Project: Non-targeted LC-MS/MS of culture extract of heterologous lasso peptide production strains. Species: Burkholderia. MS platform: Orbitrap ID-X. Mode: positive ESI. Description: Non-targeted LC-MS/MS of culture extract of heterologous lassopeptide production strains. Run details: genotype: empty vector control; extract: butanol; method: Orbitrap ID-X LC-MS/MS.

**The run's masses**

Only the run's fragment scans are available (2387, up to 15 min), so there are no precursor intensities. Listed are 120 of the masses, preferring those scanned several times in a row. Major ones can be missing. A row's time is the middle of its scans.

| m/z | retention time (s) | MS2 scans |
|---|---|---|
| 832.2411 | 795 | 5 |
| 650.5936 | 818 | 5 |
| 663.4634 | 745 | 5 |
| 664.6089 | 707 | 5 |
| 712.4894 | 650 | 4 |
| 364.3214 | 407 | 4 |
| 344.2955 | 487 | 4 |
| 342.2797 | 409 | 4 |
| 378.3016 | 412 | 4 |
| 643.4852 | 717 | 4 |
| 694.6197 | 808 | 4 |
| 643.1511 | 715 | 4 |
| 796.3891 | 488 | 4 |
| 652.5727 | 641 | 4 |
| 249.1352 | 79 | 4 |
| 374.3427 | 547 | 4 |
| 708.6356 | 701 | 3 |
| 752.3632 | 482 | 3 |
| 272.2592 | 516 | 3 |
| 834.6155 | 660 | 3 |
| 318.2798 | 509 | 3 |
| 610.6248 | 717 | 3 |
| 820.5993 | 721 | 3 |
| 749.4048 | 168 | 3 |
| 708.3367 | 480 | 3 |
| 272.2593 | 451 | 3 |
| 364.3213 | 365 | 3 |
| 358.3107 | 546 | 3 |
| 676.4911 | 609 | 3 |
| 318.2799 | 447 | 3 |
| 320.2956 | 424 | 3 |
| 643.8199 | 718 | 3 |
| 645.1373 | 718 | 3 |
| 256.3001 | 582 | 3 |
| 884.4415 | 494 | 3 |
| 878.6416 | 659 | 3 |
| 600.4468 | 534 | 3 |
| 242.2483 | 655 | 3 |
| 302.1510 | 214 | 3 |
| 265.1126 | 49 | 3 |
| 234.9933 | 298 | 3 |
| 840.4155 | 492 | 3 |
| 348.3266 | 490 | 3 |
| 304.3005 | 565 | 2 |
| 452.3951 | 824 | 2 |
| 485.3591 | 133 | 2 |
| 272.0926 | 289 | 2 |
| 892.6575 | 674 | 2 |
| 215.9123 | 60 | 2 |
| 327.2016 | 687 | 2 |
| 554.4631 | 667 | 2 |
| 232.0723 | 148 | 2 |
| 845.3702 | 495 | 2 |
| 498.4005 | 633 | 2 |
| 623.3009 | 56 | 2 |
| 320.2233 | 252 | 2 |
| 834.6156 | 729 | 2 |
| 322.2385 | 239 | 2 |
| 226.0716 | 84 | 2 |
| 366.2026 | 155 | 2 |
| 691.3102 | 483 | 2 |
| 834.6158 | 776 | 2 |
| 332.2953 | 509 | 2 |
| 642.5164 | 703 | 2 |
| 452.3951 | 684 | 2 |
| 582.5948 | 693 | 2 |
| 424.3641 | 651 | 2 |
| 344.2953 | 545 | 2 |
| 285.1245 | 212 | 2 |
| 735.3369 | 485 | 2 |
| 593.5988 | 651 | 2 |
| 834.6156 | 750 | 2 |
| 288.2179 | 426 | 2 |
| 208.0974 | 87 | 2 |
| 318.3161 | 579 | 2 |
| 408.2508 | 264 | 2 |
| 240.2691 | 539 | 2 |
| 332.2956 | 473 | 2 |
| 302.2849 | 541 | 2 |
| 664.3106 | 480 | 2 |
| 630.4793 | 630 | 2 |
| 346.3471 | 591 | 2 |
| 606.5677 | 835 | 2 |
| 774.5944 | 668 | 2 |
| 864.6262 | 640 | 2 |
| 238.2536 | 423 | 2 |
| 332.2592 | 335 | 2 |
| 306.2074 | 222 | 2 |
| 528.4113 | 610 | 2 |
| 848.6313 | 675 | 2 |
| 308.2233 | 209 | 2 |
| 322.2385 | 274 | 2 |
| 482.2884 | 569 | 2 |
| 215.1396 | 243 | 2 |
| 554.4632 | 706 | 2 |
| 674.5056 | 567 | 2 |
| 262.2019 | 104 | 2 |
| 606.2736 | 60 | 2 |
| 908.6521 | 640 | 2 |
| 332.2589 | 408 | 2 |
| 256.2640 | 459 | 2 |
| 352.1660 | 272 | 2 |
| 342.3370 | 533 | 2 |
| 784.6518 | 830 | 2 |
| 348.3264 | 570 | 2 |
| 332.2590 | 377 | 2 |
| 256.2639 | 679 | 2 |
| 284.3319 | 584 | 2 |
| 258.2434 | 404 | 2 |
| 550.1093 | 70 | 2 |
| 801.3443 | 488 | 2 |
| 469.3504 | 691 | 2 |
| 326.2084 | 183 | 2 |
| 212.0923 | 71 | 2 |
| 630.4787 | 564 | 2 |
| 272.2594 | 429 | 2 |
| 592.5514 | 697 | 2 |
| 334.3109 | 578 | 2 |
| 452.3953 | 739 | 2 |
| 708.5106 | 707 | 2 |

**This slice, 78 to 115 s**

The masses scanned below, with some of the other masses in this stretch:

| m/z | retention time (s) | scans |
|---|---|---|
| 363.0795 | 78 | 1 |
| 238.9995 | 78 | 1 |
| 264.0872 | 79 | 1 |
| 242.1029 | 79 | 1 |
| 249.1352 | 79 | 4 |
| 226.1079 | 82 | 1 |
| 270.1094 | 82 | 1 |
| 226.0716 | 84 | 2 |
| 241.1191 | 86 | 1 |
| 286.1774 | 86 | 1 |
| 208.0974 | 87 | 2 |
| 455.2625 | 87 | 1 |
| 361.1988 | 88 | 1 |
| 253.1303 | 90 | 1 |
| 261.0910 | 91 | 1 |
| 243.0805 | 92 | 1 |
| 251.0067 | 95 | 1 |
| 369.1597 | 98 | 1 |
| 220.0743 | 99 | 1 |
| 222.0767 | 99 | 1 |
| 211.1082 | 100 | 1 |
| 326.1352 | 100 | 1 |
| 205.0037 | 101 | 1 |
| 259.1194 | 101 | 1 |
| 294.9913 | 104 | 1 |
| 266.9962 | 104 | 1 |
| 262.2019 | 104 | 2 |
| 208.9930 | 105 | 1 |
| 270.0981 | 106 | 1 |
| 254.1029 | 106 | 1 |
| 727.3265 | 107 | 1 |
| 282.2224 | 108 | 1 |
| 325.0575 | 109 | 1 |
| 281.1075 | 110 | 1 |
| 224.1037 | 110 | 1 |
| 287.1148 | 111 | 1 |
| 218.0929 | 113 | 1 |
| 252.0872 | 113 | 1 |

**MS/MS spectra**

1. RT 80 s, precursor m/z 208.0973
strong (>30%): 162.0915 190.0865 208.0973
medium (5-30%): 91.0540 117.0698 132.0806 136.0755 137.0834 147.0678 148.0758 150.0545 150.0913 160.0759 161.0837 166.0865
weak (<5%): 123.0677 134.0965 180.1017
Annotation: The ion is C11H14NO3+. Estimated probability 1.00.
Peak assignments: 91.0540 C7H7+ loss of C4H7NO3; 117.0698 C9H9+ loss of C2H5NO3; 132.0806 C9H10N+ loss of C2H4O3; 134.0965 C9H12N+ loss of C2H2O3; 136.0755 C8H10NO+ loss of C3H4O2; 137.0834 C8H11NO+•; 147.0678 C9H9NO+•; 148.0758 C9H10NO+ loss of C2H4O2; 150.0545 C8H8NO2+ loss of C3H6O; 150.0913 C9H12NO+ loss of C2H2O2; 160.0759 C10H10NO+ loss of CH4O2; 161.0837 C10H11NO+•; 162.0915 C10H12NO+ loss of CH2O2; 166.0865 C9H12NO2+ loss of C2H2O; 180.1017 C10H14NO2+ loss of CO; 190.0865 C11H12NO2+ loss of H2O; 208.0973 precursor

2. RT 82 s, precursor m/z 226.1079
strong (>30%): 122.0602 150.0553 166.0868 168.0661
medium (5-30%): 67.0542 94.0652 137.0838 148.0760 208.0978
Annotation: C11H16NO4+; most likely C11H15NO4 as [M+H]+. No structure assigned. Estimated probability 0.98. Class: Pyridines and derivatives.
Ranked candidates for C11H15NO4 [M+H]+: 0.17 CCC1OCc2c(CO)cnc(CO)c2O1; 0.11 CC(=O)CC(O)c1c(CO)cnc(C)c1O (in silico); 0.03 CC1(C)OCc2c(CO)cnc(CO)c2O1; 0.69 none of these
Peak assignments: 67.0542 C5H7+ loss of C6H9NO4; 94.0652 C6H8N+ loss of C5H8O4; 122.0602 C7H8NO+ loss of C4H8O3; 148.0760 C9H10NO+ loss of C2H6O3; 150.0553 C8H8NO2+ loss of C3H8O2; 166.0868 C9H12NO2+ loss of C2H4O2; 168.0661 C8H10NO3+ loss of C3H6O

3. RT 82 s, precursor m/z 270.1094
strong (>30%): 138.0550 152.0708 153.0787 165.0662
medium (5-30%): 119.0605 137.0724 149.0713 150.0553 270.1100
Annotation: Fragments with one fitting formula: 152.0708 C8H10NO2+, 138.0550 C7H8NO2+, 119.0605 C7H7N2+. Formula candidates: C11H16N3O5+, score 0.33.

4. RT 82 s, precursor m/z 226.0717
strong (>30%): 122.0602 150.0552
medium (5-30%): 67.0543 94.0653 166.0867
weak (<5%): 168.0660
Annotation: C10H12NO5+; most likely C10H11NO5 as [M+H]+. No structure assigned. Estimated probability 0.96.
Peak assignments: 67.0543 C5H7+ loss of C5H5NO5; 94.0653 C6H8N+ loss of C4H4O5; 122.0602 C7H8NO+ loss of C3H4O4; 150.0552 C8H8NO2+ loss of C2H4O3; 168.0660 C8H10NO3+ loss of C2H2O2

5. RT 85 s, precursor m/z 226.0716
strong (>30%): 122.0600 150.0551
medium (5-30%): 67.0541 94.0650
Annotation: C10H12NO5+; most likely C10H11NO5 as [M+H]+. No structure assigned. Estimated probability 0.96.
Peak assignments: 67.0541 C5H7+ loss of C5H5NO5; 94.0650 C6H8N+ loss of C4H4O5; 122.0600 C7H8NO+ loss of C3H4O4; 150.0551 C8H8NO2+ loss of C2H4O3

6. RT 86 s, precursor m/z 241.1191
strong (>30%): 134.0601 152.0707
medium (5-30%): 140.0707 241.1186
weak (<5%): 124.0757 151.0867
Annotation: C11H17N2O4+; most likely C11H16N2O4 as [M+H]+. No structure assigned. Estimated probability 0.97. Class: Pyridines and derivatives.
Ranked candidates for C11H16N2O4 [M+H]+: 0.42 Cc1ncc(CO)c(CNC(C)C(=O)O)c1O; 0.04 Cc1ncc(CO)c(CNC(=O)C(C)O)c1O (in silico); 0.54 none of these
Peak assignments: 124.0757 C7H10NO+ loss of C4H7NO3; 134.0601 C8H8NO+ loss of C3H9NO3; 140.0707 C7H10NO2+ loss of C4H7NO2; 151.0867 C8H11N2O+ loss of C3H6O3; 152.0707 C8H10NO2+ loss of C3H7NO2; 241.1186 precursor

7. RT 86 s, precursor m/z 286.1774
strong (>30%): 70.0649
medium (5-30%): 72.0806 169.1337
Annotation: [M+H]+ of C13H23N3O4; a weak lead is Pro-Val-Ala, CC(NC(=O)C(NC(=O)C1CCCN1)C(C)C)C(=O)O or something close to it. Estimated probability 0.69. Class: Carboxylic acids and derivatives.
Peak assignments: 70.0649 C4H8N+; 72.0806 C4H10N+; 169.1337 C9H17N2O+ loss of C4H7NO3

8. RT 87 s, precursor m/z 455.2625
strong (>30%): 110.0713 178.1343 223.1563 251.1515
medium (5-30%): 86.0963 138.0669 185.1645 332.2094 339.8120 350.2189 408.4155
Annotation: C20H35N6O6+; most likely C20H34N6O6 as [M+H]+. No structure assigned. Estimated probability 0.99. Class: Polypeptides.
Peak assignments: 86.0963 C5H12N+; 110.0713 C5H8N3+; 138.0669 C6H8N3O+; 178.1343 C10H16N3+; 185.1645 C10H21N2O+; 223.1563 C13H21NO2+•; 251.1515 C14H21NO3+•; 350.2189 C17H28N5O3+ loss of C3H7NO3

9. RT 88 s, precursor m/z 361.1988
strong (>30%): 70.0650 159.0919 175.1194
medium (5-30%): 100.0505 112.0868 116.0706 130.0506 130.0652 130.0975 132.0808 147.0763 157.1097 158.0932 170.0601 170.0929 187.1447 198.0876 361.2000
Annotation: [M+H]+ of C17H24N6O3; a weak lead is tryptophylarginine, NC(N)=NCCCC(NC(=O)C(N)Cc1c[nH]c2ccccc12)C(=O)O or something close to it. Estimated probability 0.53. Class: Carboxylic acids and derivatives.
Peak assignments: 70.0650 C4H8N+; 100.0505 C3H6N3O+; 112.0868 C5H10N3+; 116.0706 C5H10NO2+; 130.0506 C5H8NO3+; 130.0652 C9H8N+; 130.0975 C5H12N3O+; 132.0808 C9H10N+; 147.0763 C5H11N2O3+; 158.0932 C6H12N3O2+; 159.0919 C10H11N2+; 170.0601 C11H8NO+ loss of C6H17N5O2; 170.0929 C7H12N3O2+ loss of C10H13N3O; 175.1194 C6H15N4O2+ loss of C11H10N2O; 187.1447 C9H19N2O2+ loss of C8H6N4O; 198.0876 C8H12N3O3+ loss of C9H13N3; 361.2000 precursor

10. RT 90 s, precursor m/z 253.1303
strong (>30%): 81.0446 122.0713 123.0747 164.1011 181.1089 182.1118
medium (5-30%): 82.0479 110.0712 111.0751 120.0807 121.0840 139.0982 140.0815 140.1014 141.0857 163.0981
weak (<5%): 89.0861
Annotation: The ion is C11H17N4O3+. A better scan would help confirm this. Some main peaks are unassigned, so the spectrum may be mixed.

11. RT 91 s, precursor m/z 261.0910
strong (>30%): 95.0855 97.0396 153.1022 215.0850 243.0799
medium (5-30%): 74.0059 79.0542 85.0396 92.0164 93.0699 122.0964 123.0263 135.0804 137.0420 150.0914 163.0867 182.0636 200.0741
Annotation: [M+H]+ of C10H16N2O4S; a weak lead is Biotin sulfoxide, O=C(O)CCCCC1C2NC(=O)NC2C[S+]1[O-] or something close to it. Estimated probability 0.51. Class: Biotin and derivatives.
Ranked candidates for C10H16N2O4S [M+H]+: 0.42 Biotin sulfoxide, O=C(O)CCCCC1C2NC(=O)NC2C[S+]1[O-]; 0.04 O=C(O)CCCCC1SC(O)C2NC(=O)NC12; 0.04 O=C(O)CCCCC1SCC2NC(=O)NC21O; 0.50 none of these
Peak assignments: 74.0059 C2H4NS+ loss of C8H13NO4; 79.0542 C6H7+ loss of C4H10N2O4S; 85.0396 C3H5N2O+ loss of C7H12O3S; 92.0164 C2H6NOS+ loss of C8H11NO3; 93.0699 C7H9+ loss of C3H8N2O4S; 95.0855 C7H11+ loss of C3H6N2O4S; 97.0396 C4H5N2O+ loss of C6H12O3S; 122.0964 C8H12N+ loss of C2H5NO4S; 123.0263 C7H7S+ loss of C3H10N2O4; 135.0804 C9H11O+ loss of CH6N2O3S; 137.0420 C8H9S+ loss of C2H8N2O4; 150.0914 C9H12NO+ loss of CH5NO3S; 153.1022 C8H13N2O+ loss of C2H4O3S; 163.0867 C9H11N2O+; 182.0636 C9H12NOS+ loss of CH5NO3; 200.0741 C9H14NO2S+ loss of CH3NO2; 215.0850 C9H15N2O2S+ loss of CH2O2; 243.0799 C10H15N2O3S+ loss of H2O

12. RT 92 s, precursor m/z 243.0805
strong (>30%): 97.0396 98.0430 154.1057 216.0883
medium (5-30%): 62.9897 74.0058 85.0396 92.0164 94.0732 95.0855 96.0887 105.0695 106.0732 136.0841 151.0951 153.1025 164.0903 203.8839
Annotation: Elutes with scan 11, and the two masses fit one molecule, C10H16N2O4S, as [M+H]+ there and [M+H-H2O]+ here. Without that clue: Fragments with one fitting formula: 153.1025 C8H13N2O+, 105.0695 C8H9+, 97.0396 C4H5N2O+, 95.0855 C7H11+, 85.0396 C3H5N2O+.

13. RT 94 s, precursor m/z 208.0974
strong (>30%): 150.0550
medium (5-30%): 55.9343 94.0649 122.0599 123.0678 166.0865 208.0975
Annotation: C11H14NO3+; most likely C11H13NO3 as [M+H]+. No structure assigned. Estimated probability 0.94.
Peak assignments: 94.0649 C6H8N+ loss of C5H6O3; 122.0599 C7H8NO+ loss of C4H6O2; 150.0550 C8H8NO2+ loss of C3H6O; 166.0865 C9H12NO2+ loss of C2H2O; 208.0975 precursor

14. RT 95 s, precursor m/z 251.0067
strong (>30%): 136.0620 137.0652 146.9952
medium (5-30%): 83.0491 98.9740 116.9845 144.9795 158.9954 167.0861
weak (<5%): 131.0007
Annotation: Unknown.

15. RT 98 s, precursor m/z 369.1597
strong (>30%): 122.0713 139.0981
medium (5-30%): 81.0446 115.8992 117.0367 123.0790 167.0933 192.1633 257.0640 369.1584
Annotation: Fragments with one fitting formula: 139.0981 C6H11N4+, 122.0713 C6H8N3+, 81.0446 C4H5N2+. Formula candidates: C16H25N4O4S+, score 0.18.

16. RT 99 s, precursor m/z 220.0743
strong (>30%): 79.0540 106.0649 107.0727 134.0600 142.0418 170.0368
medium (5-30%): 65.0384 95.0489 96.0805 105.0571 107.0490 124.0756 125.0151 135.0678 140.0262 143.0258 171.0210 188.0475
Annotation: C9H15ClNO3+; most likely C9H14ClNO3 as [M+H]+. No structure assigned. Estimated probability 0.79.
Peak assignments: 65.0384 C5H5+ loss of C4H10ClNO3; 79.0540 C6H7+ loss of C3H8ClNO3; 95.0489 C6H7O+ loss of C3H8ClNO2; 96.0805 C6H10N+ loss of C3H5ClO3; 106.0649 C7H8N+; 107.0490 C7H7O+; 107.0727 C7H9N+•; 124.0756 C7H10NO+ loss of C2H5ClO2; 125.0151 C7H6Cl+; 134.0600 C8H8NO+; 135.0678 C8H9NO+•; 140.0262 C7H7ClN+; 142.0418 C7H9ClN+ loss of C2H6O3; 143.0258 C7H8ClO+ loss of C2H7NO2; 170.0368 C8H9ClNO+; 171.0210 C8H8ClO2+; 188.0475 C8H11ClNO2+ loss of CH4O

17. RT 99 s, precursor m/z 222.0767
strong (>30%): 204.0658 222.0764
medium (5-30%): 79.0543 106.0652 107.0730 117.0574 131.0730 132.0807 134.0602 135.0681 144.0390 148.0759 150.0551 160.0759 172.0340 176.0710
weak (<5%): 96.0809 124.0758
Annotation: C11H12NO4+; most likely C11H11NO4 as [M+H]+. No structure assigned. Estimated probability 0.70.
Peak assignments: 79.0543 C6H7+ loss of C5H5NO4; 106.0652 C7H8N+ loss of C4H4O4; 107.0730 C7H9N+•; 117.0574 C8H7N+•; 124.0758 C7H10NO+ loss of C4H2O3; 132.0807 C9H10N+ loss of C2H2O4; 134.0602 C8H8NO+ loss of C3H4O3; 148.0759 C9H10NO+ loss of C2H2O3; 150.0551 C8H8NO2+ loss of C3H4O2; 160.0759 C10H10NO+ loss of CH2O3; 176.0710 C10H10NO2+ loss of CH2O2; 204.0658 C11H10NO3+ loss of H2O; 222.0764 precursor

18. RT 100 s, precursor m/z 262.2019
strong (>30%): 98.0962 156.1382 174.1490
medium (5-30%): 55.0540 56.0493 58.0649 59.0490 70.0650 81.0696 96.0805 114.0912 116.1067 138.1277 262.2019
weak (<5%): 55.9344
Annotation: The ion is C13H28NO4+. Estimated probability 1.00.
Peak assignments: 55.0540 C4H7+; 56.0493 C3H6N+; 58.0649 C3H8N+; 59.0490 C3H7O+; 70.0650 C4H8N+ loss of C9H20O4; 81.0696 C6H9+; 96.0805 C6H10N+; 98.0962 C6H12N+ loss of C7H16O4; 114.0912 C6H12NO+ loss of C7H16O3; 116.1067 C6H14NO+ loss of C7H14O3; 138.1277 C9H16N+; 156.1382 C9H18NO+ loss of C4H10O3; 174.1490 C9H20NO2+ loss of C4H8O2; 262.2019 precursor

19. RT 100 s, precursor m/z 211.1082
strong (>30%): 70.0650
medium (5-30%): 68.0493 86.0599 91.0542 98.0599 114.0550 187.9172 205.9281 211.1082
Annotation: [M+H]+ of C10H14N2O3; a weak lead is Cyclic-Pro-hyp, O=C1C2CC(O)CN2C(=O)C2CCCN12 or something close to it. Estimated probability 0.53. Class: Carboxylic acids and derivatives.
Peak assignments: 68.0493 C4H6N+ loss of C6H9NO3; 70.0650 C4H8N+ loss of C6H7NO3; 86.0599 C4H8NO+ loss of C6H7NO2; 91.0542 C7H7+ loss of C3H8N2O3; 98.0599 C5H8NO+ loss of C5H7NO2; 114.0550 C5H8NO2+ loss of C5H7NO; 211.1082 precursor

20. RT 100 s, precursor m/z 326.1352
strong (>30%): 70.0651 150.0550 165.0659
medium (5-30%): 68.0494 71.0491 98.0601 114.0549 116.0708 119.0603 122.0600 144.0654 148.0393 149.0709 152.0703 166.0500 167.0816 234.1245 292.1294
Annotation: C14H20N3O6+; most likely C14H19N3O6 as [M+H]+. No structure assigned. Estimated probability 0.94.
Peak assignments: 68.0494 C4H6N+; 70.0651 C4H8N+; 71.0491 C4H7O+; 98.0601 C5H8NO+; 114.0549 C5H8NO2+; 116.0708 C5H10NO2+; 119.0603 C7H7N2+; 122.0600 C7H8NO+; 144.0654 C6H10NO3+ loss of C8H10N2O3; 148.0393 C8H6NO2+ loss of C6H14N2O4; 149.0709 C8H9N2O+ loss of C6H11NO5; 150.0550 C8H8NO2+ loss of C6H12N2O4; 152.0703 C8H10NO2+ loss of C6H10N2O4; 165.0659 C8H9N2O2+ loss of C6H11NO4; 166.0500 C8H8NO3+ loss of C6H12N2O3; 167.0816 C8H11N2O2+ loss of C6H9NO4; 234.1245 C12H16N3O2+ loss of C2H4O4

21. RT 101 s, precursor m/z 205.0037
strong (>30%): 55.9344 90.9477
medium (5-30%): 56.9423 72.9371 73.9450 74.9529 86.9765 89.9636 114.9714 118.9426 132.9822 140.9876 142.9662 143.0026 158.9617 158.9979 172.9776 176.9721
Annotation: Likely inorganic or metal-containing ion. Estimated probability 0.80.

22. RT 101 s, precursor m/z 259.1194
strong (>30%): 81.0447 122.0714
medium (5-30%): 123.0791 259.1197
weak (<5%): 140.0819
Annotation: C13H15N4O2+; most likely C13H14N4O2 as [M+H]+. No structure assigned. Estimated probability 0.75.
Ranked candidates for C13H14N4O2 [M+H]+: 0.15 Cc1ncc(CNc2ccc(C(=O)O)cc2)c(N)n1 (in silico); 0.85 none of these
Peak assignments: 81.0447 C4H5N2+ loss of C9H10N2O2; 122.0714 C6H8N3+ loss of C7H7NO2; 123.0791 C6H9N3+•; 140.0819 C6H10N3O+ loss of C7H5NO; 259.1197 precursor

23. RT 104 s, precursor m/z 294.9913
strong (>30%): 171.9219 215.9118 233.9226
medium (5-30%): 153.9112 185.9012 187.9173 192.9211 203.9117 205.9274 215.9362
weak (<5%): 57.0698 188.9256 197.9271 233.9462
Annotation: Likely inorganic or metal-containing ion. Estimated probability 0.65.

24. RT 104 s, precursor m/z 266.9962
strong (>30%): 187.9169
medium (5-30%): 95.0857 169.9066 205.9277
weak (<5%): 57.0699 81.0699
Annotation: Likely inorganic or metal-containing ion. Estimated probability 0.80.

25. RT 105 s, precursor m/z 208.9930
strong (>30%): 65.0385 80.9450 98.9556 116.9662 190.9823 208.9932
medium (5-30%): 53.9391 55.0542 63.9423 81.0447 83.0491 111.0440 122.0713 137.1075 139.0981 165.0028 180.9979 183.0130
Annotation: Precursor loses H2O to 190.9823, CO to 180.9979, CO2 to 165.0028.

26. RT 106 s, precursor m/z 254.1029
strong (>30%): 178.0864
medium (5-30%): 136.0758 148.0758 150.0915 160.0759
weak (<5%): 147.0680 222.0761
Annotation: The ion is C12H16NO5+. Estimated probability 0.99.
Peak assignments: 136.0758 C8H10NO+ loss of C4H6O4; 148.0758 C9H10NO+ loss of C3H6O4; 150.0915 C9H12NO+ loss of C3H4O4; 160.0759 C10H10NO+ loss of C2H6O4; 178.0864 C10H12NO2+ loss of C2H4O3; 222.0761 C11H12NO4+ loss of CH4O

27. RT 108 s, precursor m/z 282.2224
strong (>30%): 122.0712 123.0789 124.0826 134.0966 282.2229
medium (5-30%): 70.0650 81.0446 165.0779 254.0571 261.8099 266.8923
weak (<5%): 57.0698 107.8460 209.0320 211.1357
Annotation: Best ion formula, uncertain: C20H28N+. Some main peaks are unassigned, so the spectrum may be mixed.

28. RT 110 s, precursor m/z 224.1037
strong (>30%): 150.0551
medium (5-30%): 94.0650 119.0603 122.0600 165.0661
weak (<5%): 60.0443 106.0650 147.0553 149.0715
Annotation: C10H14N3O3+; most likely C10H13N3O3 as [M+H]+. No structure assigned. Estimated probability 0.81.
Ranked candidates for C10H13N3O3 [M+H]+: 0.46 CC(=O)NN=Cc1c(CO)cnc(C)c1O; 0.54 none of these
Peak assignments: 60.0443 C2H6NO+ loss of C8H8N2O2; 94.0650 C6H8N+ loss of C4H6N2O3; 106.0650 C7H8N+ loss of C3H6N2O3; 119.0603 C7H7N2+ loss of C3H7NO3; 122.0600 C7H8NO+ loss of C3H6N2O2; 147.0553 C8H7N2O+ loss of C2H7NO2; 149.0715 C8H9N2O+ loss of C2H5NO2; 150.0551 C8H8NO2+ loss of C2H6N2O; 165.0661 C8H9N2O2+ loss of C2H5NO

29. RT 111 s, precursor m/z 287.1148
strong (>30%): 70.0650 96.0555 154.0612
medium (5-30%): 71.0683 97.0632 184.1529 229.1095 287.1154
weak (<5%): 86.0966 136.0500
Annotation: Formula candidates: C14H15N4O3+, score 0.85. If right, neutral C14H14N4O3, [M+H]+. If C14H15N4O3+: assigned ions: 154.0612 C6H8N3O2+, 136.0500 C6H6N3O+, 96.0555 C4H6N3+, 70.0650 C4H8N+.

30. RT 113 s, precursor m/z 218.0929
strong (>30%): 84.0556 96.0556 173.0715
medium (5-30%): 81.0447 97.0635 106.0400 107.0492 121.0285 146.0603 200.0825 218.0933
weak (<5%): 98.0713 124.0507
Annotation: C11H12N3O2+; most likely C11H11N3O2 as [M+H]+. No structure assigned. Estimated probability 0.97.
Peak assignments: 81.0447 C4H5N2+ loss of C7H7NO2; 84.0556 C3H6N3+ loss of C8H6O2; 96.0556 C4H6N3+ loss of C7H6O2; 98.0713 C4H8N3+ loss of C7H4O2; 106.0400 C5H4N3+ loss of C6H8O2; 107.0492 C7H7O+ loss of C4H5N3O; 121.0285 C7H5O2+ loss of C4H7N3; 124.0507 C5H6N3O+ loss of C6H6O; 146.0603 C9H8NO+ loss of C2H4N2O; 173.0715 C10H9N2O+ loss of CH3NO; 200.0825 C11H10N3O+ loss of H2O; 218.0933 precursor

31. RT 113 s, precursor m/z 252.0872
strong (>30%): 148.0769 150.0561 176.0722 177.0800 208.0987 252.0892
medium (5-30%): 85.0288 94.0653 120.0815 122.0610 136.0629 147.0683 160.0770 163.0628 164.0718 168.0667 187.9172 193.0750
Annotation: Best ion formula, uncertain: C12H14NO5+. Another ion of the same compound would help confirm this.

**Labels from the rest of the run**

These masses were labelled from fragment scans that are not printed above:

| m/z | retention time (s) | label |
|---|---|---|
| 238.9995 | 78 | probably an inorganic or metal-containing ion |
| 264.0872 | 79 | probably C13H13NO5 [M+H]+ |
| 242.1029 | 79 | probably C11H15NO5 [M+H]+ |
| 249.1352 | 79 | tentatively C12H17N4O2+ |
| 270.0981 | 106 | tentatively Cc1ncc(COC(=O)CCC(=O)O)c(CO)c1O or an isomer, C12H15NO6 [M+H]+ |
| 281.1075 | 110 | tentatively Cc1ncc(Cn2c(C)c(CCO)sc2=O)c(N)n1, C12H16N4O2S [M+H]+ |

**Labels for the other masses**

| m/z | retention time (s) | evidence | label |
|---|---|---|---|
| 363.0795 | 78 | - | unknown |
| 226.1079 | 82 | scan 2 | probably C11H15NO4 [M+H]+ |
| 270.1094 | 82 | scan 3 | unknown |
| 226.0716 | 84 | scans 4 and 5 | probably C10H11NO5 [M+H]+ |
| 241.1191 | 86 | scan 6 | probably C11H16N2O4 [M+H]+ |
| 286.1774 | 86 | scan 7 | tentatively Pro-Val-Ala or an isomer, C13H23N3O4 [M+H]+ |
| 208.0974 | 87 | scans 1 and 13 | probably C11H13NO3 [M+H]+ |
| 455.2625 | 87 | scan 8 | probably C20H34N6O6 [M+H]+ |
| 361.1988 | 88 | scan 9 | tentatively tryptophylarginine or an isomer, C17H24N6O3 [M+H]+ |
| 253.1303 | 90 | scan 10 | probably C11H17N4O3+ (the spectrum may be mixed) |
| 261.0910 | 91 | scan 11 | tentatively Biotin sulfoxide or an isomer, C10H16N2O4S [M+H]+ |
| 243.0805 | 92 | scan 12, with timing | probably [M+H-H2O]+ of the molecule that gives 261.0910 (tentatively Biotin sulfoxide or an isomer) |
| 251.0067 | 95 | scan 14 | unknown |
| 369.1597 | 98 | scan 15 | unknown |
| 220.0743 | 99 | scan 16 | probably C9H14ClNO3 [M+H]+ |
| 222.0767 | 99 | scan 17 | probably C11H11NO4 [M+H]+ |
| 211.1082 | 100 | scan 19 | tentatively Cyclic-Pro-hyp or an isomer, C10H14N2O3 [M+H]+ |
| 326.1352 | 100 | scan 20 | probably C14H19N3O6 [M+H]+ |
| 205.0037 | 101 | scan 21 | probably an inorganic or metal-containing ion |
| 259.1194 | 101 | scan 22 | probably C13H14N4O2 [M+H]+ |
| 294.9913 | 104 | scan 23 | probably an inorganic or metal-containing ion |
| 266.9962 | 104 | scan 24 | probably an inorganic or metal-containing ion |
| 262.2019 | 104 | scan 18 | C13H28NO4+ |
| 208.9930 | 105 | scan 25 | unknown |
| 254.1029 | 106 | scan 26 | C12H16NO5+ |
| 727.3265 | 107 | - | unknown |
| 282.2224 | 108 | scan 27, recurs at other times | tentatively C20H28N+ (the spectrum may be mixed) (perhaps background, or a peak's tail) |
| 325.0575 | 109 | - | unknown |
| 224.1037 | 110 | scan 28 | probably C10H13N3O3 [M+H]+ |
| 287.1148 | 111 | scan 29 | unknown |
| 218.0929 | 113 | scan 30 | probably C11H11N3O2 [M+H]+ |
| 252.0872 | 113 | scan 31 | tentatively C12H14NO5+ |

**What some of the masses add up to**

- At 91 s, 2 masses probably come from one molecule, tentatively Biotin sulfoxide or an isomer (C10H16N2O4S): 261.0910 [M+H]+ and 243.0805 [M+H-H2O]+.